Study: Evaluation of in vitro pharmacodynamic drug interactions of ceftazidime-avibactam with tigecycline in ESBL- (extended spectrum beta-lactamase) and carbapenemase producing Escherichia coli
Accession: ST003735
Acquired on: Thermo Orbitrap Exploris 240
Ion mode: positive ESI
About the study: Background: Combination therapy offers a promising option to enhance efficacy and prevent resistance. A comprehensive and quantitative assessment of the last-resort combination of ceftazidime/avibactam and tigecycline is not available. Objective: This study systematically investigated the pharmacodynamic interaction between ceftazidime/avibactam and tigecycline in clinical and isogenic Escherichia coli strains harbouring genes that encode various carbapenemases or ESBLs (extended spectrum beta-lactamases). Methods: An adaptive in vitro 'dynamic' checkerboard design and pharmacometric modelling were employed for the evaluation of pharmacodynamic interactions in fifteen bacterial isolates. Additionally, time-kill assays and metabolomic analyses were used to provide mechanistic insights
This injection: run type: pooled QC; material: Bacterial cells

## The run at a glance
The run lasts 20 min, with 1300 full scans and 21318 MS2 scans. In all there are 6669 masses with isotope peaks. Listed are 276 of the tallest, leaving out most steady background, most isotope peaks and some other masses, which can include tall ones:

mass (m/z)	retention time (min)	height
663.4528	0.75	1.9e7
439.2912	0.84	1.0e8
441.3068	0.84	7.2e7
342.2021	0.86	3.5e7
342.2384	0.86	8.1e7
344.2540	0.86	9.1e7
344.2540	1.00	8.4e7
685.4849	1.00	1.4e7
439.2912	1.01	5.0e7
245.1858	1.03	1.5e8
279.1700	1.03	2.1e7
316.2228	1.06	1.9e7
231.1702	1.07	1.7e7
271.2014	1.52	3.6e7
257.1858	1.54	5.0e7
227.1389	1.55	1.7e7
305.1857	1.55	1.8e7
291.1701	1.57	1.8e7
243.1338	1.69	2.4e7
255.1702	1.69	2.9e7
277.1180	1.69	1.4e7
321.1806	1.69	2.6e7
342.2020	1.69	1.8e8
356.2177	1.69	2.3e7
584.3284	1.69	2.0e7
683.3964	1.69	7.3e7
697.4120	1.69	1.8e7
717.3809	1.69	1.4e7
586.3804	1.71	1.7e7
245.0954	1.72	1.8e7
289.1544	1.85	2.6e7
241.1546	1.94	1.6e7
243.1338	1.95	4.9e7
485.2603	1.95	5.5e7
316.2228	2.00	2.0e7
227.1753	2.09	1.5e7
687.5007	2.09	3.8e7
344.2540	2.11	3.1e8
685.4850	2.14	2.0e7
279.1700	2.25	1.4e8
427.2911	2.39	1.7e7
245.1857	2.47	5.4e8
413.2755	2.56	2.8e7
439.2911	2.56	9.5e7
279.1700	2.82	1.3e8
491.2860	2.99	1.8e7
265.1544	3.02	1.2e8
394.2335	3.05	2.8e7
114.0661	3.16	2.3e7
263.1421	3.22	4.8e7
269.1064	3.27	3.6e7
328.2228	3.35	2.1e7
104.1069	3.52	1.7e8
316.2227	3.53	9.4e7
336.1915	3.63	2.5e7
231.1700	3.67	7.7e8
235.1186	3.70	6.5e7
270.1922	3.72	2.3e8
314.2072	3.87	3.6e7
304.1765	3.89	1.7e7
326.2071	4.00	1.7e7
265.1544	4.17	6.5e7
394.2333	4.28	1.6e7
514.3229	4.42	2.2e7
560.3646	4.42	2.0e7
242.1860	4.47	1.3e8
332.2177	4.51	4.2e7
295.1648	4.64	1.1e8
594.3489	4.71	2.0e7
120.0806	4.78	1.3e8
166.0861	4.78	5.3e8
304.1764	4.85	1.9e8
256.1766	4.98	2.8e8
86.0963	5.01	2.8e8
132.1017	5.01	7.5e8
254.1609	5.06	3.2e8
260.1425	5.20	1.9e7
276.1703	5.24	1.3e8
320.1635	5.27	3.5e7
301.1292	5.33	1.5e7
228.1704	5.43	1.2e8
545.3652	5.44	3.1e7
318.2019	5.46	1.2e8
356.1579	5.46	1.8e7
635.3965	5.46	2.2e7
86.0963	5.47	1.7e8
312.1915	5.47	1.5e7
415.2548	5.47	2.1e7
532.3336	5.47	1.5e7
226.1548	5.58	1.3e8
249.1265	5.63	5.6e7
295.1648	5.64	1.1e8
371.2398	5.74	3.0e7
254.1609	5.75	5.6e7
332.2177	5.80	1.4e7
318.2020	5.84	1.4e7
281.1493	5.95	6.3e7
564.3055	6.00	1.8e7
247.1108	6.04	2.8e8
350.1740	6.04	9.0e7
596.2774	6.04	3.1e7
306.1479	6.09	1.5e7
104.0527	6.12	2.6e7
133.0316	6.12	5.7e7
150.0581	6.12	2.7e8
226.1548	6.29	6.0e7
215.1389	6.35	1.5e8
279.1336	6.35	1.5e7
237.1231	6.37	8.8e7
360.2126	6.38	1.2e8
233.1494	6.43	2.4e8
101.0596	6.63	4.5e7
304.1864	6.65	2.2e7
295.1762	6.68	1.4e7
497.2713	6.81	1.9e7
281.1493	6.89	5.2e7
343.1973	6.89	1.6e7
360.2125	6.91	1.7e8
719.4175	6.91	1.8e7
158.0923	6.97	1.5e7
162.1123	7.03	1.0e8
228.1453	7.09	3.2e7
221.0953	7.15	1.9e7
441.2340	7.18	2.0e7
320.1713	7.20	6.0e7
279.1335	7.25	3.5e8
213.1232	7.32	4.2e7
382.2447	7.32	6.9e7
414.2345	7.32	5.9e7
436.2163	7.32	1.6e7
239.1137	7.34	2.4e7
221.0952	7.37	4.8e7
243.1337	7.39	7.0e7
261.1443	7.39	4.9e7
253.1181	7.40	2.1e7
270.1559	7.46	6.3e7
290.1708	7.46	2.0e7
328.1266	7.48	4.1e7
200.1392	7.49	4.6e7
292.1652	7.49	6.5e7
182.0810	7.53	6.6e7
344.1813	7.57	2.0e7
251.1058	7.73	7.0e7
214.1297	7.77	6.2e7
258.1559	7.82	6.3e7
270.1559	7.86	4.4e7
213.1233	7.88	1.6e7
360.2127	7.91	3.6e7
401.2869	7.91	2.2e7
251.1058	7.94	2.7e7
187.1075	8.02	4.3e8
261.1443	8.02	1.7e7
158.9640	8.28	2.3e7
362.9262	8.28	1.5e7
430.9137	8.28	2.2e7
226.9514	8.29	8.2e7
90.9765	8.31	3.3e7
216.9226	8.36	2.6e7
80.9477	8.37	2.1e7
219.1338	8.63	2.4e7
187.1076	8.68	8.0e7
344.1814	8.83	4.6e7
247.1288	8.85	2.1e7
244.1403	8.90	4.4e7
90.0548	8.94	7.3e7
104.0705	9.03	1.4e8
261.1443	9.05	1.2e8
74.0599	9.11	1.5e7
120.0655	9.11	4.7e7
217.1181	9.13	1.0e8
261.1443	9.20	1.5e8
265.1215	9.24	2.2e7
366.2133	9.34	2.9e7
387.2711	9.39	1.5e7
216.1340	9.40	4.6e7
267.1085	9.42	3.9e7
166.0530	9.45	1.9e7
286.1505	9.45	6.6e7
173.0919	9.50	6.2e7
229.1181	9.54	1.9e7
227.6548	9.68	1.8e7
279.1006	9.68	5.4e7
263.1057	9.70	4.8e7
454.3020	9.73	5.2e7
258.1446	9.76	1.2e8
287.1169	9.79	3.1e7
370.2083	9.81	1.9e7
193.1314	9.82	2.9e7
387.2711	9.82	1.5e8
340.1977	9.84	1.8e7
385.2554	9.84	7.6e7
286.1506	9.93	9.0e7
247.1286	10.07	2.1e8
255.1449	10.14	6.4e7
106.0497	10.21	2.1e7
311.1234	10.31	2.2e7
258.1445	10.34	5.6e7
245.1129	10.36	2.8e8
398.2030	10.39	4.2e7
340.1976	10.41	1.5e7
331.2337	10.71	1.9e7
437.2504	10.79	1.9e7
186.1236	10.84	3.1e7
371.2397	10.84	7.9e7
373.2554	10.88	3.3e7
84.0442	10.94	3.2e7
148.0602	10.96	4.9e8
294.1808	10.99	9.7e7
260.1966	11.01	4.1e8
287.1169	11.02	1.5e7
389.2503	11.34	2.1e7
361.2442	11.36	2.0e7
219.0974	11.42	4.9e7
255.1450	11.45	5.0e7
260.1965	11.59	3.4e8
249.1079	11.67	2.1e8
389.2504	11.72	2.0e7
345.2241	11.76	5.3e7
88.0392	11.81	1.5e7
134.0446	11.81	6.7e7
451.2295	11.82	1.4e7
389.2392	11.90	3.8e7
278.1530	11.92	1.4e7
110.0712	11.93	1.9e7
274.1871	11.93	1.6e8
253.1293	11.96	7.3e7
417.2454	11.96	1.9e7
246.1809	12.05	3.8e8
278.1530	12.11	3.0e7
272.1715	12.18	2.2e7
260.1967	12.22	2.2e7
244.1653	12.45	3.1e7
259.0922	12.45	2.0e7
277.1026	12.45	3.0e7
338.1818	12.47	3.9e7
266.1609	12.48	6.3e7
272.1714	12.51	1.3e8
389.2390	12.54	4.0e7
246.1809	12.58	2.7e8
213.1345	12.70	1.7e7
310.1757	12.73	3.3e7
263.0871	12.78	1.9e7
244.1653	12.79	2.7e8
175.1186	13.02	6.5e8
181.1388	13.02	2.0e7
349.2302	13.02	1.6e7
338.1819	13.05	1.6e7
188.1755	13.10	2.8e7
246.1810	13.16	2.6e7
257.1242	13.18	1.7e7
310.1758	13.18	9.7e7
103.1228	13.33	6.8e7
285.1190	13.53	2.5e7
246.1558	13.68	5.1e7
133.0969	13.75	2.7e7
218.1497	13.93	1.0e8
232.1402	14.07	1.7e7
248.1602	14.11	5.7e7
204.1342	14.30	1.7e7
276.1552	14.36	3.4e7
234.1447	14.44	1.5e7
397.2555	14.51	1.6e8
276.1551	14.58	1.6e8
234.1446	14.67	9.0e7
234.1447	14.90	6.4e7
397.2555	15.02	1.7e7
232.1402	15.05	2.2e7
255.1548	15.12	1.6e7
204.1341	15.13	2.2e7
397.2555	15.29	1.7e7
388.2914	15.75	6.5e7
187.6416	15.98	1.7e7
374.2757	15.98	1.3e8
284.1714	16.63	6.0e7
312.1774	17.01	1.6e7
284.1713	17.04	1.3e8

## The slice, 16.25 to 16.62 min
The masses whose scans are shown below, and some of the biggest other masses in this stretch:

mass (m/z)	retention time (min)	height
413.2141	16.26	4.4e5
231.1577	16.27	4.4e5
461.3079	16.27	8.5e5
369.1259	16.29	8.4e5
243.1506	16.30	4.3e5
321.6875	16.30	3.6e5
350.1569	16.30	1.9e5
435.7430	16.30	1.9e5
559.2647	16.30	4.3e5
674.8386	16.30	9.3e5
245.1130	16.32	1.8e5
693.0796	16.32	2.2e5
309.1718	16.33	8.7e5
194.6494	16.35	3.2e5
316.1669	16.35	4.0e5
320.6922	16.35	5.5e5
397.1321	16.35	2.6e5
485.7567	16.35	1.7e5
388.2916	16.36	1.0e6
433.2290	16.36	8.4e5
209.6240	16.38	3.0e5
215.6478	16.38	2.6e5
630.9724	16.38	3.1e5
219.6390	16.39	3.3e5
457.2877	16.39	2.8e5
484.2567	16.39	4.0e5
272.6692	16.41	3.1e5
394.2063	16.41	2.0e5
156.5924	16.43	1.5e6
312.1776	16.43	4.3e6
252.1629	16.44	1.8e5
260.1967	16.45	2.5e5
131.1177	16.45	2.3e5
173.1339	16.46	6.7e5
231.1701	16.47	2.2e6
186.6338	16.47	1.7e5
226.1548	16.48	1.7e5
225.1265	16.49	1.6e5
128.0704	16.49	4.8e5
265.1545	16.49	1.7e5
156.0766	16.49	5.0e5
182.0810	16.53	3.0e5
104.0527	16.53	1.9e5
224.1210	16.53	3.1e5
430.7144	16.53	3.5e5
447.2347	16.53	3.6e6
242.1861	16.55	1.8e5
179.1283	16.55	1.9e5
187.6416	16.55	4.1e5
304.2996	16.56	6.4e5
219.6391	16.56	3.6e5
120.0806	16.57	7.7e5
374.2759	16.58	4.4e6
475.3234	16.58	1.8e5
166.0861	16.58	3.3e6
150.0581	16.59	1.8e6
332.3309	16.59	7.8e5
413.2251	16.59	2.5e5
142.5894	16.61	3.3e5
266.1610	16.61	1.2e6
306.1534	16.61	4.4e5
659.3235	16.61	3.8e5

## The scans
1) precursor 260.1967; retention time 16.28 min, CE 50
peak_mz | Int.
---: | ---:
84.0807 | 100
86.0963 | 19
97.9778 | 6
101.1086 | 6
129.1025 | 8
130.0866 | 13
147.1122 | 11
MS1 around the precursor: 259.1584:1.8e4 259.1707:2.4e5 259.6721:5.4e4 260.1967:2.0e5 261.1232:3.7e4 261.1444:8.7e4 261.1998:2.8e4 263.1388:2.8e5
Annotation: [M+H]+ of H-Lys-Leu-OH (C12H25N3O3); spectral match. CC(C)CC(NC(=O)C(N)CCCCN)C(=O)O The spectrum does not separate it from Lysyl-Isoleucine (CCC(C)C(NC(=O)C(N)CCCCN)C(=O)O).
Annotated peaks: 147.1122 = C6H15N2O2+ (C6H11NO lost) | 130.0866 = C6H12NO2+ (C6H14N2O lost) | 129.1025 = C6H13N2O+ (C6H13NO2 lost) | 86.0963 = C5H12N+ (C7H14N2O3 lost) | 84.0807 = C5H10N+ (C7H16N2O3 lost)

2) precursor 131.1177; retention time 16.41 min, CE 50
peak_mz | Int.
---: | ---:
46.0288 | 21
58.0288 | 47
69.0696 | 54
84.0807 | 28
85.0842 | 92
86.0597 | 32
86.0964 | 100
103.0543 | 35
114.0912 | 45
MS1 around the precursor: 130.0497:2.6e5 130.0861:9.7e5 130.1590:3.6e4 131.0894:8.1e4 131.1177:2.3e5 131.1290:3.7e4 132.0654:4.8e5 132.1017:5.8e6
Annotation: C6H15N2O+; most likely C6H14N2O as [M+H]+. No structure assigned. Class: Carboxylic acids and derivatives.
Annotated peaks: 114.0912 = C6H12NO+ (NH3 lost) | 86.0964 = C5H12N+ (CH3NO lost) | 86.0597 = C4H8NO+ (C2H7N lost) | 84.0807 = C5H10N+ (CH5NO lost) | 69.0696 = C5H9+ (CH6N2O lost) | 58.0288 = C2H4NO+ (C4H11N lost) | 46.0288 = CH4NO+ (C5H11N lost)
Possible structures for C6H14N2O [M+H]+ (probability): N-(5-aminopentyl)formamide, NCCCCCNC=O (0.45) | none of these (0.55)

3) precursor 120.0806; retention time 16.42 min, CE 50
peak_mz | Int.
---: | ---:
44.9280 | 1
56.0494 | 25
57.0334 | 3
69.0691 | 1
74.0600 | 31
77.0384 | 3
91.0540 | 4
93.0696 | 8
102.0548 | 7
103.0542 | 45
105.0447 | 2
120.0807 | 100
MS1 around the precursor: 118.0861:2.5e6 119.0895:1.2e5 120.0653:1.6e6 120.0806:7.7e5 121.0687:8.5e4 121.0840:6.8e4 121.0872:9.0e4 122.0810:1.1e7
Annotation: Composition C8H10N+; not identified further. Possibly formed in the source.
Annotated peaks: 120.0807 = precursor | 103.0542 = C8H7+ (NH3 lost) | 93.0696 = C7H9+ (HCN lost) | 91.0540 = C7H7+ (CH3N lost) | 77.0384 = C6H5+ (C2H5N lost) | 56.0494 = C3H6N+ (C5H4 lost)

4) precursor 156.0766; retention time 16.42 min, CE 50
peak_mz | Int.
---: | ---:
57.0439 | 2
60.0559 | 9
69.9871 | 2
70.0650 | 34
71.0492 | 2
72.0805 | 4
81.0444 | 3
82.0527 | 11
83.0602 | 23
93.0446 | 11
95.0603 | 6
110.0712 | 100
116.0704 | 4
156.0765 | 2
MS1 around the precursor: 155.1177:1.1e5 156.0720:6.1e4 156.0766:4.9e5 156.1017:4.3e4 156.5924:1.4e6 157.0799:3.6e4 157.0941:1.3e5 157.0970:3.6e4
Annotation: Level 3: C6H9N3O2 | [M+H]+ | histidine or isomer | NC(Cc1cnc[nH]1)C(=O)O.
Annotated peaks: 156.0765 = precursor | 110.0712 = C5H8N3+ (CH2O2 lost) | 95.0603 = C5H7N2+ (CH3NO2 lost) | 93.0446 = C5H5N2+ (CH5NO2 lost) | 83.0602 = C4H7N2+ (C2H3NO2 lost)

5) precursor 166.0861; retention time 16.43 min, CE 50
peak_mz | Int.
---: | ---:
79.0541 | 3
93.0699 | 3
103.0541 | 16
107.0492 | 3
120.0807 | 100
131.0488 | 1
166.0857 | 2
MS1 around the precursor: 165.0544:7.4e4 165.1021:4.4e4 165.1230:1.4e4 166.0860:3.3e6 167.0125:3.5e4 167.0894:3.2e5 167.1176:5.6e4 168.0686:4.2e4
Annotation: Neutral formula C9H11NO2 ([M+H]+); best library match Phenylalanine, SMILES NC(Cc1ccccc1)C(=O)O.
Annotated peaks: 166.0857 = precursor | 131.0488 = C9H7O+ (H2O + NH3 lost) | 120.0807 = C8H10N+ (CH2O2 lost) | 107.0492 = C7H7O+ (C2H5NO lost) | 103.0541 = C8H7+ (CH5NO2 lost) | 93.0699 = C7H9+ (C2H3NO2 lost) | 79.0541 = C6H7+ (C3H5NO2 lost)

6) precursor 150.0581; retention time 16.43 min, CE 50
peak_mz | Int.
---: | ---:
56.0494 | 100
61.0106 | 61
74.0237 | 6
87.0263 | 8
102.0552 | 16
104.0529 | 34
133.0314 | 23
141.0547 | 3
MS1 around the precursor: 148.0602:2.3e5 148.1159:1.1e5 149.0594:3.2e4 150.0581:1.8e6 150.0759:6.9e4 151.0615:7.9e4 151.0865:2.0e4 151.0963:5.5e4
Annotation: Level 2: Methionine | C5H11NO2S | [M+H]+ | CSCCC(N)C(=O)O Stereochemistry is not determined.
Annotated peaks: 133.0314 = C5H9O2S+ (NH3 lost) | 104.0529 = C4H10NS+ (CH2O2 lost) | 102.0552 = C4H8NO2+ (CH4S lost) | 87.0263 = C4H7S+ (CH5NO2 lost) | 74.0237 = C2H4NO2+ (C3H8S lost) | 61.0106 = C2H5S+ (C3H7NO2 lost) | 56.0494 = C3H6N+ (C2H6O2S lost)

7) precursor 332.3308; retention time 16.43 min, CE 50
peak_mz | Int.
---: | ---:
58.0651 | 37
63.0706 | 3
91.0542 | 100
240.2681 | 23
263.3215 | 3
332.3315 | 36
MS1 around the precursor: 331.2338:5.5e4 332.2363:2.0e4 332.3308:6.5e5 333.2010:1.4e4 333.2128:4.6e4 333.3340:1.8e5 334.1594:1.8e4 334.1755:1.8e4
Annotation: Benzyl-dimethyl-tetradecylammonium, CCCCCCCCCCCCCC[N+](C)(C)Cc1ccccc1 or a close isomer (C23H42N, [M]+). Class: Benzene and substituted derivatives.
Annotated peaks: 332.3315 = precursor | 240.2681 = C16H34N+ (C7H8 lost) | 91.0542 = C7H7+ | 58.0651 = C3H8N+

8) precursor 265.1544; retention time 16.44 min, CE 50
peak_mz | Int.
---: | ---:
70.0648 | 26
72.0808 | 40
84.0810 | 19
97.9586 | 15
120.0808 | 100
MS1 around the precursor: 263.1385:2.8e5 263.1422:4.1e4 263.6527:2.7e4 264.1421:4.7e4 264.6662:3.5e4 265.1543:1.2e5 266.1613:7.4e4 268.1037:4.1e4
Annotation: C14H21N2O3+; most likely C14H20N2O3 as [M+H]+. No structure assigned.
Annotated peaks: 120.0808 = C8H10N+ (C6H11NO3 lost) | 84.0810 = C5H10N+ (C9H11NO3 lost) | 72.0808 = C4H10N+ (C10H11NO3 lost) | 70.0648 = C4H8N+ (C10H13NO3 lost)
Possible structures for C14H20N2O3 [M+H]+ (probability): Valylphenylalanine, CC(C)C(N)C(=O)NC(Cc1ccccc1)C(=O)O (0.29) | Phenylalanylvaline, CC(C)C(NC(=O)C(N)Cc1ccccc1)C(=O)O (0.11) | none of these (0.60)

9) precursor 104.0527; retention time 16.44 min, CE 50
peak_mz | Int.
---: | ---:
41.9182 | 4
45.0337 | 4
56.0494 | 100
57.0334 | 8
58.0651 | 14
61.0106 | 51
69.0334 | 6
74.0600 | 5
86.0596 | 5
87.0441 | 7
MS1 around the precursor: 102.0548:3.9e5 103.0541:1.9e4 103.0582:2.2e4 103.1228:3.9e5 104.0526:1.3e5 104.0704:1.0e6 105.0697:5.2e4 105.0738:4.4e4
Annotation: Composition C4H10NS+; not identified further. Possibly formed in the source.
Annotated peaks: 61.0106 = C2H5S+ (C2H5N lost) | 58.0651 = C3H8N+ (CH2S lost) | 56.0494 = C3H6N+ (CH4S lost)

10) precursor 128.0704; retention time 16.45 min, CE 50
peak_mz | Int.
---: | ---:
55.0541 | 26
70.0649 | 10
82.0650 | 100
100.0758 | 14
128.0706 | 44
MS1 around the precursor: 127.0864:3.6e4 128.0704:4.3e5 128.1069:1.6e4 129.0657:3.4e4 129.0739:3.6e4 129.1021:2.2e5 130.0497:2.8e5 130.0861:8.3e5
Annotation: Composition C6H10NO2+; not identified further.
Annotated peaks: 128.0706 = precursor | 100.0758 = C5H10NO+ (CO lost) | 82.0650 = C5H8N+ (CH2O2 lost) | 70.0649 = C4H8N+ (C2H2O2 lost) | 55.0541 = C4H7+ (C2H3NO2 lost)
Possible structures (probability): O=C(O)C1=NCCCC1 as [M+H]+ (0.31) | Isoguvacine, O=C(O)C1=CCNCC1 as [M+H]+ (0.07) | O=C(O)C1CCC(O)CN1 as [M+H-H2O]+ (0.04) | 4-Methylene-proline, C=C1CNC(C(=O)O)C1 as [M+H]+ (0.04) | none of these (0.54)

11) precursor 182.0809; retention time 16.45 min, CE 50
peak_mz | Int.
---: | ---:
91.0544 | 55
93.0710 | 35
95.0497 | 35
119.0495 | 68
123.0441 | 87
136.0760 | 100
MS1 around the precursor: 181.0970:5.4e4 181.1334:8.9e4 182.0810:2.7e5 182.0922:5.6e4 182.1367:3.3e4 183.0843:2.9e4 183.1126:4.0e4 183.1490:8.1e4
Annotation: C9H11NO3, seen as [M+H]+. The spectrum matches Tyrosine, NC(Cc1ccc(O)cc1)C(=O)O (MSI level 2). Isomers are not excluded.
Annotated peaks: 136.0760 = C8H10NO+ tyrosine immonium | 123.0441 = C7H7O2+ (C2H5NO lost) | 119.0495 = C8H7O+ (CH5NO2 lost) | 95.0497 = C6H7O+ (piece *c1ccc(O)cc1) | 91.0544 = C7H7+ benzyl/tropylium

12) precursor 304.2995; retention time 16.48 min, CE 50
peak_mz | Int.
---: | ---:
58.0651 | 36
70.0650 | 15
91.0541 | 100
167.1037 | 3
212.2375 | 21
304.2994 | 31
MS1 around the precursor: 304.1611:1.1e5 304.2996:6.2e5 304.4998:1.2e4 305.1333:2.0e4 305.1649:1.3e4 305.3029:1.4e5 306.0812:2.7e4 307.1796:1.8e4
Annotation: Composition C21H38N+; not identified further.
Annotated peaks: 304.2994 = precursor | 212.2375 = C14H30N+ (C7H8 lost) | 91.0541 = C7H7+ | 70.0650 = C4H8N+ | 58.0651 = C3H8N+

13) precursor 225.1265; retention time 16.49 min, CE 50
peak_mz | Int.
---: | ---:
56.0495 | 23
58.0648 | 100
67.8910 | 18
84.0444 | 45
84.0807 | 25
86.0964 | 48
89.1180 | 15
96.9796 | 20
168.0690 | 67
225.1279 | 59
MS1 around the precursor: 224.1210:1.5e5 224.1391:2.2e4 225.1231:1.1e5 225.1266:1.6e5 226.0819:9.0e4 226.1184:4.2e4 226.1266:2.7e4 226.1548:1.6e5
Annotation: Composition C8H21N2O3S+; not identified further.
Annotated peaks: 225.1279 = precursor | 168.0690 = C5H14NO3S+ (C3H7N lost) | 86.0964 = C5H12N+ (C3H9NO3S lost) | 84.0807 = C5H10N+ | 84.0444 = C4H6NO+ | 58.0648 = C3H8N+ (C5H13NO3S lost) | 56.0495 = C3H6N+

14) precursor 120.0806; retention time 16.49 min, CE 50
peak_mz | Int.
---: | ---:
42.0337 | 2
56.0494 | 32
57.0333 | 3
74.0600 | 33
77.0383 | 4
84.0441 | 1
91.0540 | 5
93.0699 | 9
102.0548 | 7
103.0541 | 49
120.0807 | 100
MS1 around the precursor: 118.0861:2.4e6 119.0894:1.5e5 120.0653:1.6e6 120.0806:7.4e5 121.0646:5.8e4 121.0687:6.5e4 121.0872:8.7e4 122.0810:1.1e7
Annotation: Composition C8H10N+; not identified further. Possibly formed in the source.
Annotated peaks: 120.0807 = precursor | 103.0541 = C8H7+ (NH3 lost) | 93.0699 = C7H9+ (HCN lost) | 91.0540 = C7H7+ (CH3N lost) | 77.0383 = C6H5+ (C2H5N lost) | 56.0494 = C3H6N+ (C5H4 lost)

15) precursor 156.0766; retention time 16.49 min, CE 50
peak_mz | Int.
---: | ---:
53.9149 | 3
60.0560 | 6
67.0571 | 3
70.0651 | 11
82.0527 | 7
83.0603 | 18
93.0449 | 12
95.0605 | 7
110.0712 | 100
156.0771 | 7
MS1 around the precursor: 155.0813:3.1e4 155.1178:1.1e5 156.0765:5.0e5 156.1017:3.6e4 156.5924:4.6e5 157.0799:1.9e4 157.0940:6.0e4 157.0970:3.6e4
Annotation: histidine, C6H9N3O2, [M+H]+, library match (level 2). SMILES NC(Cc1cnc[nH]1)C(=O)O.
Annotated peaks: 156.0771 = precursor | 110.0712 = C5H8N3+ histidine immonium | 95.0605 = C5H7N2+ (CH3NO2 lost) | 93.0449 = C5H5N2+ (CH5NO2 lost) | 83.0603 = C4H7N2+ (piece *Cc1cnc[nH]1)

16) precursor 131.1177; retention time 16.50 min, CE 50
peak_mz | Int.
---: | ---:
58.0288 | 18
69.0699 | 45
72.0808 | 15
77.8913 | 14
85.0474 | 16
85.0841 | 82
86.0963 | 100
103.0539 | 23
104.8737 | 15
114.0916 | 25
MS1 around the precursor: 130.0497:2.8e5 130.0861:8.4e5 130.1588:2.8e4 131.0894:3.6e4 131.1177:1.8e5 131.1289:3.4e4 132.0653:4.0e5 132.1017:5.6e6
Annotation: C6H15N2O+; most likely C6H14N2O as [M+H]+. No structure assigned.
Annotated peaks: 114.0916 = C6H12NO+ (NH3 lost) | 86.0963 = C5H12N+ (CH3NO lost) | 72.0808 = C4H10N+ (C2H5NO lost) | 69.0699 = C5H9+ (CH6N2O lost) | 58.0288 = C2H4NO+ (C4H11N lost)
Possible structures for C6H14N2O [M+H]+ (probability): N-(5-aminopentyl)formamide, NCCCCCNC=O (0.45) | none of these (0.55)

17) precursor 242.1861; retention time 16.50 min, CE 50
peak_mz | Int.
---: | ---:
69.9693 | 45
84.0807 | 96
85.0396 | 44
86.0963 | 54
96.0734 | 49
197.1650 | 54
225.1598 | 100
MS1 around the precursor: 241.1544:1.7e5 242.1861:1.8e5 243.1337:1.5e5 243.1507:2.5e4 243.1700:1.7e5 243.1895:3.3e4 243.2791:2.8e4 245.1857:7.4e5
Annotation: Composition C12H24N3O2+; not identified further.
Annotated peaks: 225.1598 = C12H21N2O2+ (NH3 lost) | 197.1650 = C11H21N2O+ (CH3NO lost) | 86.0963 = C5H12N+ (C7H12N2O2 lost) | 85.0396 = C3H5N2O+ (C9H19NO lost) | 84.0807 = C5H10N+ (C7H14N2O2 lost)

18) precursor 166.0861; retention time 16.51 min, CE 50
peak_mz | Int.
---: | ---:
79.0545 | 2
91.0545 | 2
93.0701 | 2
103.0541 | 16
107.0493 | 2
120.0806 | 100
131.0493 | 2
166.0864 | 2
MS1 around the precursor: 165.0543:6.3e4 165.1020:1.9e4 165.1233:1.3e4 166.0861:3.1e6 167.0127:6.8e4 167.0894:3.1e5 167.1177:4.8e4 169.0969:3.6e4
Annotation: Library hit: Phenylalanine; C9H11NO2; [M+H]+; c1ccc(CC(N)C(=O)O)cc1. No standard was run, so an isomer is possible.
Annotated peaks: 166.0864 = precursor | 131.0493 = C9H7O+ (H2O + NH3 lost) | 120.0806 = C8H10N+ (CH2O2 lost) | 107.0493 = C7H7O+ (C2H5NO lost) | 103.0541 = C8H7+ (CH5NO2 lost) | 93.0701 = C7H9+ (C2H3NO2 lost) | 91.0545 = C7H7+ (C2H5NO2 lost) | 79.0545 = C6H7+ (C3H5NO2 lost)

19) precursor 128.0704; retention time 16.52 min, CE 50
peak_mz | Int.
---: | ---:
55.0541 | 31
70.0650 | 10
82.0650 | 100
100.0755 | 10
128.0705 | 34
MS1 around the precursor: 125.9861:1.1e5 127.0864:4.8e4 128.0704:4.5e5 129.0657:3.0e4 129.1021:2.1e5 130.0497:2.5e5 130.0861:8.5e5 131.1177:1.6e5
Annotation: Composition C6H10NO2+; not identified further.
Annotated peaks: 128.0705 = precursor | 100.0755 = C5H10NO+ (CO lost) | 82.0650 = C5H8N+ (CH2O2 lost) | 70.0650 = C4H8N+ (C2H2O2 lost) | 55.0541 = C4H7+ (C2H3NO2 lost)
Possible structures (probability): O=C(O)C1=NCCCC1 as [M+H]+ (0.31) | Isoguvacine, O=C(O)C1=CCNCC1 as [M+H]+ (0.07) | O=C(O)C1CCC(O)CN1 as [M+H-H2O]+ (0.04) | 4-Methylene-proline, C=C1CNC(C(=O)O)C1 as [M+H]+ (0.04) | none of these (0.54)

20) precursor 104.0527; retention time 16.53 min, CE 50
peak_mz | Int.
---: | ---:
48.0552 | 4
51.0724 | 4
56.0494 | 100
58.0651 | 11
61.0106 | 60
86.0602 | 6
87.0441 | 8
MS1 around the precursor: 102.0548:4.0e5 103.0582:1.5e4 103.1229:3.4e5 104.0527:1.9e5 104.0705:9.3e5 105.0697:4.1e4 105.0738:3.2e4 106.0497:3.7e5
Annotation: Composition C4H10NS+; not identified further. Possibly formed in the source.
Annotated peaks: 61.0106 = C2H5S+ (C2H5N lost) | 58.0651 = C3H8N+ (CH2S lost) | 56.0494 = C3H6N+ (CH4S lost)

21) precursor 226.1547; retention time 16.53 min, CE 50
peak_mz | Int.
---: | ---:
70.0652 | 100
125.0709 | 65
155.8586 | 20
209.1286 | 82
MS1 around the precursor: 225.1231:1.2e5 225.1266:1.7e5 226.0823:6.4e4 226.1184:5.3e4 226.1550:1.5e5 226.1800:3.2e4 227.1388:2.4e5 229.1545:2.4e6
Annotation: Composition C11H20N3O2+; not identified further.
Annotated peaks: 209.1286 = C11H17N2O2+ (NH3 lost) | 125.0709 = C6H9N2O+ (C5H11NO lost) | 70.0652 = C4H8N+ (C7H12N2O2 lost)

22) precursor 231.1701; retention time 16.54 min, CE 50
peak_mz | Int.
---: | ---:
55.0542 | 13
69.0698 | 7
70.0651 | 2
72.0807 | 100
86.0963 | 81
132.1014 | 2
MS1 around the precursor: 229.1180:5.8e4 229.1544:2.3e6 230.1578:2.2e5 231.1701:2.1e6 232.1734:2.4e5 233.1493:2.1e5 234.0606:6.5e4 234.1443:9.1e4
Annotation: Neutral formula C11H22N2O3 ([M+H]+); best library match ValylIsoleucine, SMILES CCC(C)C(NC(=O)C(N)C(C)C)C(=O)O. A positional isomer or stereoisomer could give the same spectrum.
Annotated peaks: 132.1014 = C6H14NO2+ (C5H9NO lost) | 86.0963 = C5H12N+ (C6H11NO3 lost) | 72.0807 = C4H10N+ (C7H13NO3 lost) | 70.0651 = C4H8N+ (C7H15NO3 lost) | 55.0542 = C4H7+ (C7H16N2O3 lost)

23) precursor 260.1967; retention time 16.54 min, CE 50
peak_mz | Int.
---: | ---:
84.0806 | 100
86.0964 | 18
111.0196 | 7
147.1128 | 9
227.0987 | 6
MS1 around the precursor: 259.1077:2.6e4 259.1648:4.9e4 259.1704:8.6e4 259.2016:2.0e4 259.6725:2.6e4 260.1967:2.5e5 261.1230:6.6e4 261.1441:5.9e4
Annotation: C12H26N3O3+; most likely C12H25N3O3 as [M+H]+. No structure assigned.
Annotated peaks: 147.1128 = C6H15N2O2+ (C6H11NO lost) | 111.0196 = C4H3N2O2+ | 86.0964 = C5H12N+ (C7H14N2O3 lost) | 84.0806 = C5H10N+ (C7H16N2O3 lost)
Possible structures for C12H25N3O3 [M+H]+ (probability): leucyllysine, CC(C)CC(N)C(=O)NC(CCCCN)C(=O)O (0.04) | H-Lys-Leu-OH, CC(C)CC(NC(=O)C(N)CCCCN)C(=O)O (0.03) | Lysyl-Isoleucine, CCC(C)C(NC(=O)C(N)CCCCN)C(=O)O (0.03) | none of these (0.90)

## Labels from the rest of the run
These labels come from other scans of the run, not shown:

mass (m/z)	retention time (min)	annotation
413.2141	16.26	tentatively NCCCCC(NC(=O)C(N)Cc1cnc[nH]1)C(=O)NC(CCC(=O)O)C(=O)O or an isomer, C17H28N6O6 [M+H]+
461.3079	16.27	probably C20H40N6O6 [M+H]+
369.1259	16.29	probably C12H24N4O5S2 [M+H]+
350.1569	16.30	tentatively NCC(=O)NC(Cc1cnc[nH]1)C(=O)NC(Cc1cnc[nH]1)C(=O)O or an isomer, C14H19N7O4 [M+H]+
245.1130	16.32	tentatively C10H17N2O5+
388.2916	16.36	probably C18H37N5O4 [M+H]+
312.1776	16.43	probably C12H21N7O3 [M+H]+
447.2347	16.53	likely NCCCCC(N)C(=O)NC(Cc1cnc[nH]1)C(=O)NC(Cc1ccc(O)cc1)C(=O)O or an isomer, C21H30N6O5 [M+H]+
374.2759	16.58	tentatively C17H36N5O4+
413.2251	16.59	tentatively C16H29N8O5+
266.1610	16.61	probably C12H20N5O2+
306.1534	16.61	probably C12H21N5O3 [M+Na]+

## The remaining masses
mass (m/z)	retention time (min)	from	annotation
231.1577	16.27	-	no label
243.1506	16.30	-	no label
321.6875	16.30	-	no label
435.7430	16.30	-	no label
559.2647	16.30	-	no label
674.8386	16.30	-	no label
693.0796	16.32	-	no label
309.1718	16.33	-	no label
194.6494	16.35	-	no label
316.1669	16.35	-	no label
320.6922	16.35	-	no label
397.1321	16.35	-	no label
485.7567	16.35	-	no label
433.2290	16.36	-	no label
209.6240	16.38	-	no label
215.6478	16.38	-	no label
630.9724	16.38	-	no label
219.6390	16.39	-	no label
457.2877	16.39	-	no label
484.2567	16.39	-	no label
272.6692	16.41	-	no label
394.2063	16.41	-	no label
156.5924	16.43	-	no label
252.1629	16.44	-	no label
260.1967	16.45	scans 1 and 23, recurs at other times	putatively H-Lys-Leu-OH or an isomer, C12H25N3O3 [M+H]+ (perhaps background, or a peak's tail)
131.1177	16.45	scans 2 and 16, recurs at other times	probably C6H14N2O [M+H]+ (perhaps background, or a peak's tail)
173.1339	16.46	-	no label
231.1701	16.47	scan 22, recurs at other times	putatively ValylIsoleucine or an isomer, C11H22N2O3 [M+H]+ (perhaps background, or a peak's tail)
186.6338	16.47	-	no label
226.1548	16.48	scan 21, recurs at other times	C11H20N3O2+ (perhaps background, or a peak's tail)
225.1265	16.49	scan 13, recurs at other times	C8H21N2O3S+ (perhaps background, or a peak's tail)
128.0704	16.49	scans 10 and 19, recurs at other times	C6H10NO2+ (perhaps background, or a peak's tail)
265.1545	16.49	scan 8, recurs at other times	probably C14H20N2O3 [M+H]+ (perhaps background, or a peak's tail)
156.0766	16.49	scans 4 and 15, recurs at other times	putatively histidine, C6H9N3O2 [M+H]+ (perhaps background, or a peak's tail)
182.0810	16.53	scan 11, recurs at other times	putatively Tyrosine, C9H11NO3 [M+H]+ (perhaps background, or a peak's tail)
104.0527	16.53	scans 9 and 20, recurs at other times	C4H10NS+ (perhaps background, or a peak's tail)
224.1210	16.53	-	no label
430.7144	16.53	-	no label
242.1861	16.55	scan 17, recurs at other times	C12H24N3O2+ (perhaps background, or a peak's tail)
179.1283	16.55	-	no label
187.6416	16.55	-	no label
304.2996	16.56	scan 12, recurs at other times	C21H38N+ (perhaps background, or a peak's tail)
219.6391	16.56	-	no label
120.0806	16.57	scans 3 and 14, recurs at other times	C8H10N+ (perhaps background, or a peak's tail)
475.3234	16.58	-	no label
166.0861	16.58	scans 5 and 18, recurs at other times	putatively Phenylalanine, C9H11NO2 [M+H]+ (perhaps background, or a peak's tail)
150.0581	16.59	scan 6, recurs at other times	putatively Methionine, C5H11NO2S [M+H]+ (perhaps background, or a peak's tail)
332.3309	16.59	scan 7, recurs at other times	Benzyl-dimethyl-tetradecylammonium or an isomer, C23H42N [M]+, usually a lab contaminant (perhaps background, or a peak's tail)
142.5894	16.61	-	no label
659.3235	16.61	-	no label